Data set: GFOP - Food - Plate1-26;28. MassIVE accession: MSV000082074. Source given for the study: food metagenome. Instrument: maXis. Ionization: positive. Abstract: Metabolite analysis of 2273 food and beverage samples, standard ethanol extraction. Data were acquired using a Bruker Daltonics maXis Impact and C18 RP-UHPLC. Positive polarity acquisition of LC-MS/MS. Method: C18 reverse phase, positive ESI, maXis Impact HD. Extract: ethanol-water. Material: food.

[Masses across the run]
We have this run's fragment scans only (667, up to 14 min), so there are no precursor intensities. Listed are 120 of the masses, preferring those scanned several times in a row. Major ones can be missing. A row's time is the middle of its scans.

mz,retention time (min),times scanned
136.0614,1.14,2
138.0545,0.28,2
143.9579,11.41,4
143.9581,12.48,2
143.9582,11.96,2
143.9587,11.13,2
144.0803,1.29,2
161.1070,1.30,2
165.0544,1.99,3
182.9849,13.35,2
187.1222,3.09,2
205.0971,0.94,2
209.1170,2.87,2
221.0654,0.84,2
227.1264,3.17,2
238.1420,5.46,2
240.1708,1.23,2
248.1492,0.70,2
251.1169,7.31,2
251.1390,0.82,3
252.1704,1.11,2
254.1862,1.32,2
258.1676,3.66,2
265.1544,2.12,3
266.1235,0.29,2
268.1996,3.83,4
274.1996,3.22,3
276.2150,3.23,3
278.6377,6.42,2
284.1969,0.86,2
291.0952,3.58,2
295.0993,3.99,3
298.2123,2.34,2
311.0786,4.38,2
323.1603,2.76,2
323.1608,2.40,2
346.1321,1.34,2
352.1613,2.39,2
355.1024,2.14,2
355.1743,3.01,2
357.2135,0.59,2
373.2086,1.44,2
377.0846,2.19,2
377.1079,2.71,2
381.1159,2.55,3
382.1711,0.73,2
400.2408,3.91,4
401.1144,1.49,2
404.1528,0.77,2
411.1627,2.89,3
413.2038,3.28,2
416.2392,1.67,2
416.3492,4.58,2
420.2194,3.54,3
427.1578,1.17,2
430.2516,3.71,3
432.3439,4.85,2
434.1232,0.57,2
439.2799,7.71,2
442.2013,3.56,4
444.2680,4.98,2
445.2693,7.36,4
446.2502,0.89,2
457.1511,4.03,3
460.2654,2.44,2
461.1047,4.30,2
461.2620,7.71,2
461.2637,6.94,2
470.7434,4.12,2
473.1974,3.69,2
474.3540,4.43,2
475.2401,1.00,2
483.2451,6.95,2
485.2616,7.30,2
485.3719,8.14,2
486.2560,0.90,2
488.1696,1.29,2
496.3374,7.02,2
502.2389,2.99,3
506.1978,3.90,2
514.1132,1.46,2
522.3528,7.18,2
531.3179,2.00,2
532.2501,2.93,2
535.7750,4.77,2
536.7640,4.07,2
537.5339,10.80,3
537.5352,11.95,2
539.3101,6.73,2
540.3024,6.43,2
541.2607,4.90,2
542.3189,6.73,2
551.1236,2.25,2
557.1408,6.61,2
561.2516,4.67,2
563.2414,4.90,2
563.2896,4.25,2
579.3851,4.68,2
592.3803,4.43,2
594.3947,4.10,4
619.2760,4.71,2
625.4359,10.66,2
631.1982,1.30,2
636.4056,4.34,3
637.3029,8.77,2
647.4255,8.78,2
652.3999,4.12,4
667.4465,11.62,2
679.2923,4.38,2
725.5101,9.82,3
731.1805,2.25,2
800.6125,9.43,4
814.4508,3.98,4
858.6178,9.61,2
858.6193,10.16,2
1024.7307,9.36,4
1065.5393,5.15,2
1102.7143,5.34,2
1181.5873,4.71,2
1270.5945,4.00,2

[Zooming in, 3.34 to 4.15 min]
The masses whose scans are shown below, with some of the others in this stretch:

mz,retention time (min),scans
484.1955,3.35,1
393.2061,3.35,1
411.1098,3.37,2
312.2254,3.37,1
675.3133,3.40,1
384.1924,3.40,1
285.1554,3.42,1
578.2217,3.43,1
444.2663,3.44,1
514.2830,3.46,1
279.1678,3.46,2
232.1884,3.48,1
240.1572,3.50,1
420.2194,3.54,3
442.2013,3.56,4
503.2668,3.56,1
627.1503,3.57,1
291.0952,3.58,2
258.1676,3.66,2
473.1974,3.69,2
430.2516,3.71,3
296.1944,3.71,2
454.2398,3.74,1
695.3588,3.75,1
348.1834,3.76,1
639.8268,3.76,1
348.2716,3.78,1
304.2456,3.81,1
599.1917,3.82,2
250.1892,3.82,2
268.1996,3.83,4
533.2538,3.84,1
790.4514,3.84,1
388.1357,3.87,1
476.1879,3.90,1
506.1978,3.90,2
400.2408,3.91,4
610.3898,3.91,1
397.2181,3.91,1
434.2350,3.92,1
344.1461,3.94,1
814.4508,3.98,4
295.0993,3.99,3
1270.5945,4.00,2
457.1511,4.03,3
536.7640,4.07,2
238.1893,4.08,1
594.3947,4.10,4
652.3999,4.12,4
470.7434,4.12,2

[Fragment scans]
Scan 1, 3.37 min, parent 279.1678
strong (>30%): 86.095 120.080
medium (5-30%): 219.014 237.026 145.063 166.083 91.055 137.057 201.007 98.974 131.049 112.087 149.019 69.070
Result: C15H23N2O3+; most likely C15H22N2O3 as [M+H]+. No structure assigned. Likely class: Carboxylic acids and derivatives.
Possible structures for C15H22N2O3 [M+H]+ (probability):
  0.10 H-Ile-Phe, CCC(C)C(N)C(=O)NC(Cc1ccccc1)C(=O)O
  0.09 H-Leu-Phe-OH, CC(C)CC(N)C(=O)NC(Cc1ccccc1)C(=O)O
  0.81 not listed
Peak formulas, by exact mass:
  69.070 C5H9+
  86.095 C5H12N+
  91.055 C7H7+
  120.080 C8H10N+
  131.049 C9H7O+
  145.063 C10H9O+

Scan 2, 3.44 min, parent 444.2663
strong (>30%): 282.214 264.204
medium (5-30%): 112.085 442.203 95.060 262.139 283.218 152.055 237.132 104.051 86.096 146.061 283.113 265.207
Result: Precursor loses C6H10O5 to 282.214, C6H12O6 to 264.204. Small ions: 86.096 C5H12N+. Formula: undetermined. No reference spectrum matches.

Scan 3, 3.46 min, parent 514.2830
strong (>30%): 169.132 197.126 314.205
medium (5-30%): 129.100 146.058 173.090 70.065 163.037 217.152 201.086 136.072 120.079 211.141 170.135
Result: Small ions: 70.065 C4H8N+. Often a marker: 70.065 (proline immonium); isomers are possible. Formula: undetermined. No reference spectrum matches.

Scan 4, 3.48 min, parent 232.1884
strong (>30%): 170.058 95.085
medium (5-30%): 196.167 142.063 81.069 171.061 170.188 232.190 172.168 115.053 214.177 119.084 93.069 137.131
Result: Precursor loses H2O to 214.177, 2 H2O to 196.167, C2H4O2 to 172.168. Small ions: 170.188 C11H24N+. Formula: undetermined. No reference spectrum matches.

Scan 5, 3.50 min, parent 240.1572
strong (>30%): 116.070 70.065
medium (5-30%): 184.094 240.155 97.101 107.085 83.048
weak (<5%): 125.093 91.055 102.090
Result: Composition C13H22NO3+; not identified further. Likely class: Carboxylic acids and derivatives.
Peak formulas, by exact mass:
  70.065 C4H8N+
  83.048 C5H7O+
  91.055 C7H7+
  97.101 C7H13+
  102.090 C5H12NO+
  107.085 C8H11+
  116.070 C5H10NO2+
  184.094 C9H14NO3+

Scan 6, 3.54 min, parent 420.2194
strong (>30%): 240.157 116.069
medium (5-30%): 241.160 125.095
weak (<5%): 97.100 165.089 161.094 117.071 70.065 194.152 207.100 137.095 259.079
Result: C19H34NO9+; most likely C19H33NO9 as [M+H]+. No structure assigned. Likely class: Fatty Acyls.
Peak formulas, by exact mass:
  97.100 C7H13+
  116.069 C5H10NO2+
  125.095 C8H13O+
  165.089 C10H13O2+
  240.157 C13H22NO3+

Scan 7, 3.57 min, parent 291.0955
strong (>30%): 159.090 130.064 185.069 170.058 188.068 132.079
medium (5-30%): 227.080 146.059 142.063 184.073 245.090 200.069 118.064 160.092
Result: Tentatively Malonyltryptophan, O=C(O)CC(=O)NC(Cc1c[nH]c2ccccc12)C(=O)O (C14H14N2O5, [M+H]+). Likely class: Carboxylic acids and derivatives.
Possible structures for C14H14N2O5 [M+H]+ (probability):
  0.67 Malonyltryptophan, O=C(O)CC(=O)NC(Cc1c[nH]c2ccccc12)C(=O)O
  0.33 not listed
Peak formulas, by exact mass:
  118.064 C8H8N+
  130.064 C9H8N+
  132.079 C9H10N+
  142.063 C10H8N+
  146.059 C9H8NO+
  159.090 C10H11N2+
  170.058 C11H8NO+
  185.069 C11H9N2O+
  188.068 C11H10NO2+
  200.069 C12H10NO2+
  227.080 C13H11N2O2+
  245.090 C13H13N2O3+

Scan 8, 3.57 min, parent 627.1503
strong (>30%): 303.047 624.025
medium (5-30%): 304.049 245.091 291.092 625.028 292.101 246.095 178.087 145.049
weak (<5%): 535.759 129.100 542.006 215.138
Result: Composition C27H31O17+; not identified further. Likely class: Flavonoids.
Possible structures (probability):
  0.17 Delphinidin 3,5-diglucoside, OCC1OC(Oc2cc3c(OC4OC(CO)C(O)C(O)C4O)cc(O)cc3[o+]c2-c2cc(O)c(O)c(O)c2)C(O)C(O)C1O as [M]+
  0.08 q-Gal-glu, O=c1c(OC2OC(CO)C(O)C(O)C2O)c(-c2ccc(O)c(O)c2)oc2cc(OC3OC(CO)C(O)C(O)C3O)cc(O)c12 as [M+H]+
  0.75 not listed
Peak formulas, by exact mass:
  145.049 C6H9O4+
  291.092 C8H19O11+
  303.047 C15H11O7+

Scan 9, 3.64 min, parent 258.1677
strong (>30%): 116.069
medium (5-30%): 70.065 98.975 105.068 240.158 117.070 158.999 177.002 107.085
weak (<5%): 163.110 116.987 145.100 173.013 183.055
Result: C13H24NO4+; most likely C13H23NO4 as [M+H]+. No structure assigned. Likely class: Carboxylic acids and derivatives.
Possible structures for C13H23NO4 [M+H]+ (probability):
  0.15 CCCCCC(O)CC(=O)N1CCCC1C(=O)O (in silico)
  0.85 not listed
Peak formulas, by exact mass:
  70.065 C4H8N+
  105.068 C8H9+
  107.085 C8H11+
  116.069 C5H10NO2+
  145.100 C11H13+
  163.110 C11H15O+
  240.158 C13H22NO3+

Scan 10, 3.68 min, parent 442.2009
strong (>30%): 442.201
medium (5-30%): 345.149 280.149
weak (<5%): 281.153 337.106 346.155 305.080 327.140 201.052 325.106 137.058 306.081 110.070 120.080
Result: Elutes with scan 6, and together they fit one molecule, C19H33NO9, as [M+H]+ there and [M+Na]+ here. That would make the ion C19H33NNaO9+.
Peak formulas, by exact mass:
  120.080 C8H10N+
  280.149 C13H23NNaO4+
  305.080 C10H18NaO9+
  442.201 C19H33NNaO9+ (precursor)

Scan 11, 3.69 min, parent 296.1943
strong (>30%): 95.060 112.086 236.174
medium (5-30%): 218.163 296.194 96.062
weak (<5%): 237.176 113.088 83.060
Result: C15H26N3O3+; most likely C15H25N3O3 as [M+H]+. No structure assigned. Likely class: Fatty Acyls.
Peak formulas, by exact mass:
  95.060 C5H7N2+
  112.086 C5H10N3+
  218.163 C13H20N3+
  236.174 C13H22N3O+
  296.194 C15H26N3O3+ (precursor)

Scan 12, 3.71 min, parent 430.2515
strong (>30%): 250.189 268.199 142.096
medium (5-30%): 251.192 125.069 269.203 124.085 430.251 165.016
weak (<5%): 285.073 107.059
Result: C20H36N3O7+; most likely C20H35N3O7 as [M+H]+. No structure assigned. Likely class: Fatty Acyls.
Possible structures for C20H35N3O7 [M+H]+ (probability):
  0.22 CCCCCCCC(=O)NC(COC1OC(CO)C(O)C(O)C1O)Cc1cnc[nH]1 (in silico)
  0.78 not listed
Peak formulas, by exact mass:
  124.085 C6H10N3+
  125.069 C6H9N2O+
  142.096 C6H12N3O+
  165.016 C8H5O4+
  250.189 C14H24N3O+
  268.199 C14H26N3O2+
  430.251 C20H36N3O7+ (precursor)

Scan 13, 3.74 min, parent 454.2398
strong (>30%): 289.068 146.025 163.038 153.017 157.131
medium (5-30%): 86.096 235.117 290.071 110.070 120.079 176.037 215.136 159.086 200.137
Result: Small ions: 86.096 C5H12N+. Often a marker: 86.096 (leucine or isoleucine immonium); isomers are possible. Formula: undetermined. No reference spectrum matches.

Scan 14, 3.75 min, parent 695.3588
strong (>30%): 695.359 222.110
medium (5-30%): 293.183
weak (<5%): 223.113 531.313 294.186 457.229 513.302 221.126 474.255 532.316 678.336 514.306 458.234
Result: C37H51N4O9+; most likely C37H50N4O9 as [M+H]+. No structure assigned. Likely class: Phenols.
Possible structures for C37H50N4O9 [M+H]+ (probability):
  0.19 NCCCN(CCCCN(CCCNC(=O)CCc1ccc(O)c(O)c1)C(=O)CCc1ccc(O)c(O)c1)C(=O)CCc1ccc(O)c(O)c1
  0.19 O=C(CCc1ccc(O)c(O)c1)NCCCNCCCCN(CCCNC(=O)CCc1ccc(O)c(O)c1)C(=O)CCc1ccc(O)c(O)c1 (in silico)
  0.62 not listed
Peak formulas, by exact mass:
  221.126 C12H17N2O2+
  222.110 C12H16NO3+
  474.255 C25H36N3O6+
  695.359 C37H51N4O9+ (precursor)

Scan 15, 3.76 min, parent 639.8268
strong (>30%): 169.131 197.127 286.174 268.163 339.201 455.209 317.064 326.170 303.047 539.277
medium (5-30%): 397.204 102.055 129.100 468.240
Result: Small ions: 102.055 C4H8NO2+. Formula: undetermined. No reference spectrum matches.

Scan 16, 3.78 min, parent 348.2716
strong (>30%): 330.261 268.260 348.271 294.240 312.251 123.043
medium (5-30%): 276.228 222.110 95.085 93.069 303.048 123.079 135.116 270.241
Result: C18H38NO5+; most likely C18H37NO5 as [M+H]+. No structure assigned.
Peak formulas, by exact mass:
  93.069 C7H9+
  95.085 C7H11+
  123.043 C7H7O2+
  123.079 C8H11O+
  135.116 C10H15+
  268.260 C17H34NO+
  270.241 C16H32NO2+
  294.240 C18H32NO2+
  312.251 C18H34NO3+
  330.261 C18H36NO4+
  348.271 C18H38NO5+ (precursor)

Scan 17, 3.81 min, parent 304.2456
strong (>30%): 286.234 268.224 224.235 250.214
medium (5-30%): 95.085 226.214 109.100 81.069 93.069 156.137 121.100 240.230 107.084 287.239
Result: C16H34NO4+; most likely C16H33NO4 as [M+H]+. No structure assigned.
Peak formulas, by exact mass:
  81.069 C6H9+
  93.069 C7H9+
  95.085 C7H11+
  107.084 C8H11+
  109.100 C8H13+
  121.100 C9H13+
  156.137 C9H18NO+
  224.235 C15H30N+
  226.214 C14H28NO+
  240.230 C15H30NO+
  250.214 C16H28NO+
  268.224 C16H30NO2+
  286.234 C16H32NO3+

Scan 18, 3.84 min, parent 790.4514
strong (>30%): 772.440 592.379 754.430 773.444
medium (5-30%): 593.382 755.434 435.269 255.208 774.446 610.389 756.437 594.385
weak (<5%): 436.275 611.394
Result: Precursor loses H2O to 772.440, 2 H2O to 754.430, C6H12O6 to 610.389. Formula: undetermined. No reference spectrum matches.

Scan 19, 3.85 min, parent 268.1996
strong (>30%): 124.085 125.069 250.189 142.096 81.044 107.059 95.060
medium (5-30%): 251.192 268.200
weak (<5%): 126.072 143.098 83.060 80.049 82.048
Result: Tentatively CCCCCCCC(=O)NC(CO)Cc1cnc[nH]1 (C14H25N3O2, [M+H]+).
Possible structures for C14H25N3O2 [M+H]+ (probability):
  0.64 CCCCCCCC(=O)NC(CO)Cc1cnc[nH]1
  0.36 not listed
Peak formulas, by exact mass:
  81.044 C4H5N2+
  95.060 C5H7N2+
  107.059 C6H7N2+
  124.085 C6H10N3+
  125.069 C6H9N2O+
  142.096 C6H12N3O+
  250.189 C14H24N3O+
  268.200 C14H26N3O2+ (precursor)

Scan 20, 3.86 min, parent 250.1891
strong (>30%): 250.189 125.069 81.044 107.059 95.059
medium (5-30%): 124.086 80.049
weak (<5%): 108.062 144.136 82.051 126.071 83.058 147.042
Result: Appears at about the same time as scan 19, and together they fit one molecule, C14H25N3O2, as [M+H]+ there and [M+H-H2O]+ here. The ion is then C14H24N3O+.
Peak formulas, by exact mass:
  80.049 C5H6N+
  81.044 C4H5N2+
  95.059 C5H7N2+
  107.059 C6H7N2+
  124.086 C6H10N3+
  125.069 C6H9N2O+
  144.136 C8H18NO+
  250.189 C14H24N3O+ (precursor)

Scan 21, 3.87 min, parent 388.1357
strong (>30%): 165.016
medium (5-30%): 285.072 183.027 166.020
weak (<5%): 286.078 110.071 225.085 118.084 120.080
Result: Tentative composition C20H22NO7+.
Peak formulas, by exact mass:
  165.016 C8H5O4+
  183.027 C8H7O5+
  285.072 C16H13O5+

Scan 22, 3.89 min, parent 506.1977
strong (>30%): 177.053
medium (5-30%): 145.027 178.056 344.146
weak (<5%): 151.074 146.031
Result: Composition C25H32NO10+; not identified further. Likely class: Organooxygen compounds.
Peak formulas, by exact mass:
  145.027 C9H5O2+
  177.053 C10H9O3+
  344.146 C19H22NO5+

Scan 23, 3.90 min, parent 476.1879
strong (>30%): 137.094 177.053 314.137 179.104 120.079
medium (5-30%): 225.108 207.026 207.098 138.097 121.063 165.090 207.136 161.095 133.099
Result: C24H30NO9+; most likely C24H29NO9 as [M+H]+. No structure assigned. This scan alone may not settle the call.
Possible structures for C24H29NO9 [M+H]+ (probability):
  0.30 COc1cc(C=CC(=O)NCCc2ccc(O)cc2)ccc1OC1OC(CO)C(O)C(O)C1O
  0.19 N-feruloyl tyramine-4-O-glucoside, COc1cc(C=CC(=O)NCCc2ccc(OC3OC(CO)C(O)C(O)C3O)cc2)ccc1O
  0.51 not listed
Peak formulas, by exact mass:
  120.079 C8H10N+
  121.063 C8H9O+
  133.099 C10H13+
  137.094 C9H13O+
  161.095 C11H13O+
  165.090 C10H13O2+
  177.053 C10H9O3+
  179.104 C11H15O2+
  207.026 C10H7O5+
  207.098 C12H15O3+
  207.136 C13H19O2+
  314.137 C18H20NO4+

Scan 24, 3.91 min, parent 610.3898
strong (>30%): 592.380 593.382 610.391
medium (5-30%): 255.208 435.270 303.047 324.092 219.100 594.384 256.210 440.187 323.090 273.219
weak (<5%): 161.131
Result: C33H56NO9+; most likely C33H55NO9 as [M+H]+. No structure assigned. Likely class: Steroids and steroid derivatives.
Possible structures for C33H55NO9 [M+H]+ (probability):
  0.18 CC1C2C(CC3C4CCC5CC(OC6OC(CO)C(O)C(O)C6O)CCC5(C)C4CCC32C)OC12NCC(CO)CC2O (in silico)
  0.82 not listed
Peak formulas, by exact mass:
  161.131 C12H17+
  219.100 C13H15O3+
  255.208 C19H27+
  273.219 C19H29O+
  303.047 C15H11O7+
  323.090 C19H15O5+
  435.270 C25H39O6+
  440.187 C21H30NO9+
  592.380 C33H54NO8+
  610.391 C33H56NO9+ (precursor)

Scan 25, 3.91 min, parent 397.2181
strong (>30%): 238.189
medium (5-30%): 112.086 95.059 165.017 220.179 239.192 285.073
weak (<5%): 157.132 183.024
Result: Formula: undetermined. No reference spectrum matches.

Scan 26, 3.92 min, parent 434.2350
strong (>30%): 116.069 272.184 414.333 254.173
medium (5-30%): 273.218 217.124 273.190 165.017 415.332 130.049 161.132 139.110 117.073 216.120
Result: Precursor loses C6H10O5 to 272.184, C6H12O6 to 254.173. Small ions: 116.069 C5H10NO2+. Formula: undetermined. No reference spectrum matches.

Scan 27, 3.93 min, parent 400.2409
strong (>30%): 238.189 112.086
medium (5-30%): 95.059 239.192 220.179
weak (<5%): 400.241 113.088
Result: C19H34N3O6+; most likely C19H33N3O6 as [M+H]+. No structure assigned.
Possible structures for C19H33N3O6 [M+H]+ (probability):
  0.18 CCCCCCCC(=O)NCCc1cncn1C1OC(CO)C(O)C(O)C1O (in silico)
  0.82 not listed
Peak formulas, by exact mass:
  95.059 C5H7N2+
  112.086 C5H10N3+
  220.179 C13H22N3+
  238.189 C13H24N3O+
  400.241 C19H34N3O6+ (precursor)

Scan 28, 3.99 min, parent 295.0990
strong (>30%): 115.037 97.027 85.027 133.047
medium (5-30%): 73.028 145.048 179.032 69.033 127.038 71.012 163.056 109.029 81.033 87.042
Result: Composition C11H19O9+; not identified further.
Peak formulas, by exact mass:
  69.033 C4H5O+
  71.012 C3H3O2+
  73.028 C3H5O2+
  81.033 C5H5O+
  85.027 C4H5O2+
  87.042 C4H7O2+
  97.027 C5H5O2+
  109.029 C6H5O2+
  115.037 C5H7O3+
  127.038 C6H7O3+
  133.047 C5H9O4+
  145.048 C6H9O4+
  179.032 C9H7O4+

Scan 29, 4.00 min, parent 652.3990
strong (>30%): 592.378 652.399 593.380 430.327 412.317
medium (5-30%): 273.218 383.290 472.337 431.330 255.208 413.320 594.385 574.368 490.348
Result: C35H58NO10+; most likely C35H57NO10 as [M+H]+. No structure assigned. Likely class: Steroids and steroid derivatives.
Possible structures for C35H57NO10 [M+H]+ (probability):
  0.15 CC(=O)OC1CC(CO)CNC12OC1CC3C4CCC5CC(OC6OC(CO)C(O)C(O)C6O)CCC5(C)C4CCC3(C)C1C2C (in silico)
  0.85 not listed
Peak formulas, by exact mass:
  255.208 C19H27+
  273.218 C19H29O+
  383.290 C26H39O2+
  430.327 C27H44NO3+
  472.337 C29H46NO4+
  490.348 C29H48NO5+
  574.368 C33H52NO7+
  592.378 C33H54NO8+
  652.399 C35H58NO10+ (precursor)

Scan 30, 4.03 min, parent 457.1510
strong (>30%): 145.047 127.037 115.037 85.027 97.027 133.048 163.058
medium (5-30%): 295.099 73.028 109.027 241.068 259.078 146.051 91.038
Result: Composition C17H29O14+; not identified further. Likely class: Organooxygen compounds.
Peak formulas, by exact mass:
  73.028 C3H5O2+
  85.027 C4H5O2+
  91.038 C3H7O3+
  97.027 C5H5O2+
  109.027 C6H5O2+
  115.037 C5H7O3+
  127.037 C6H7O3+
  133.048 C5H9O4+
  145.047 C6H9O4+
  163.058 C6H11O5+
  241.068 C11H13O6+
  259.078 C11H15O7+
  295.099 C11H19O9+

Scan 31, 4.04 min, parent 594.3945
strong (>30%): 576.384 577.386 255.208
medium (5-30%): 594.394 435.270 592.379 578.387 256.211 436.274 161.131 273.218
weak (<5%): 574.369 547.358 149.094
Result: C33H56NO8+; most likely C33H55NO8 as [M+H]+. No structure assigned. Likely class: Steroids and steroid derivatives.
Possible structures for C33H55NO8 [M+H]+ (probability):
  0.18 CC1CNC2(OC3CC4C5CCC6CC(OC7OC(CO)C(O)C(O)C7O)CCC6(C)C5CCC4(C)C3C2C)C(O)C1 (in silico)
  0.82 not listed
Peak formulas, by exact mass:
  161.131 C12H17+
  255.208 C19H27+
  273.218 C19H29O+
  435.270 C25H39O6+
  576.384 C33H54NO7+
  594.394 C33H56NO8+ (precursor)

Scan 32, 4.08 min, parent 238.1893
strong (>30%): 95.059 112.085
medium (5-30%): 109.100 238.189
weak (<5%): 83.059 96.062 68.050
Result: C13H24N3O+; most likely C13H23N3O as [M+H]+. No structure assigned. Likely class: Fatty Acyls.
Peak formulas, by exact mass:
  83.059 C4H7N2+
  95.059 C5H7N2+
  109.100 C8H13+
  112.085 C5H10N3+
  238.189 C13H24N3O+ (precursor)

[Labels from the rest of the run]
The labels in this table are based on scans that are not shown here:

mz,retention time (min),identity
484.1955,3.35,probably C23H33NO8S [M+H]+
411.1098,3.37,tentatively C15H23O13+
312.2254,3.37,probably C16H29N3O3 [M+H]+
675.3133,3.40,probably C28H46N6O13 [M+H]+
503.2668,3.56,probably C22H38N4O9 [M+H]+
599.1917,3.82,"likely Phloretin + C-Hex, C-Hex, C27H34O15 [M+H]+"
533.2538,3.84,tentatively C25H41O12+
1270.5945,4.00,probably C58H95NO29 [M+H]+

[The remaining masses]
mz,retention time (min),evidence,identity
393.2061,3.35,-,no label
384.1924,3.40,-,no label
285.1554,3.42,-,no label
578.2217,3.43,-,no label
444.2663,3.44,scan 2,no label
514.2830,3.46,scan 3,no label
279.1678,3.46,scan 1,probably C15H22N2O3 [M+H]+
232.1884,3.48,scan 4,no label
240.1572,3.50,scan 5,C13H22NO3+
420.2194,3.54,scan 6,probably C19H33NO9 [M+H]+
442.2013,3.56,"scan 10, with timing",probably [M+Na]+ of the molecule that gives 420.2194 (C19H33NO9)
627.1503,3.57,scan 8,C27H31O17+
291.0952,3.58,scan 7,"tentatively Malonyltryptophan, C14H14N2O5 [M+H]+"
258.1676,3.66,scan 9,probably C13H23NO4 [M+H]+
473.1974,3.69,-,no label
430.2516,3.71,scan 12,probably C20H35N3O7 [M+H]+
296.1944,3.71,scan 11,probably C15H25N3O3 [M+H]+
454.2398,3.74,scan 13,no label
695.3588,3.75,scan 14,probably C37H50N4O9 [M+H]+
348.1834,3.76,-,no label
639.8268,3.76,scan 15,no label
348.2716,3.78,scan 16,probably C18H37NO5 [M+H]+
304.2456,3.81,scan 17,probably C16H33NO4 [M+H]+
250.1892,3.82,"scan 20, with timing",probably [M+H-H2O]+ of the molecule that gives 268.1996 (tentatively CCCCCCCC(=O)NC(CO)Cc1cnc[nH]1)
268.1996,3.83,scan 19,"tentatively CCCCCCCC(=O)NC(CO)Cc1cnc[nH]1, C14H25N3O2 [M+H]+"
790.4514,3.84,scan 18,no label
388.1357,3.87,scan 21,tentatively C20H22NO7+
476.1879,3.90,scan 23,probably C24H29NO9 [M+H]+
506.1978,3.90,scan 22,C25H32NO10+
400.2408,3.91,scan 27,probably C19H33N3O6 [M+H]+
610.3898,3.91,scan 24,probably C33H55NO9 [M+H]+
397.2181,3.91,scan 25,no label
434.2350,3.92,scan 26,no label
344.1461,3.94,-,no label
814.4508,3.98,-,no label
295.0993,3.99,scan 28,C11H19O9+
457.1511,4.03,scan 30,C17H29O14+
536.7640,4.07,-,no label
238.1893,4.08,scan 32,probably C13H23N3O [M+H]+
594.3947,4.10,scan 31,probably C33H55NO8 [M+H]+
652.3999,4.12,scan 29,probably C35H57NO10 [M+H]+
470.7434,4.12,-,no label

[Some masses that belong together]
- At 3.54 min, 2 masses probably come from one molecule, C19H33NO9: 420.2194 [M+H]+ and 442.2013 [M+Na]+.
- At 3.83 min, 2 masses probably come from one molecule, tentatively CCCCCCCC(=O)NC(CO)Cc1cnc[nH]1 (C14H25N3O2): 268.1996 [M+H]+ and 250.1892 [M+H-H2O]+.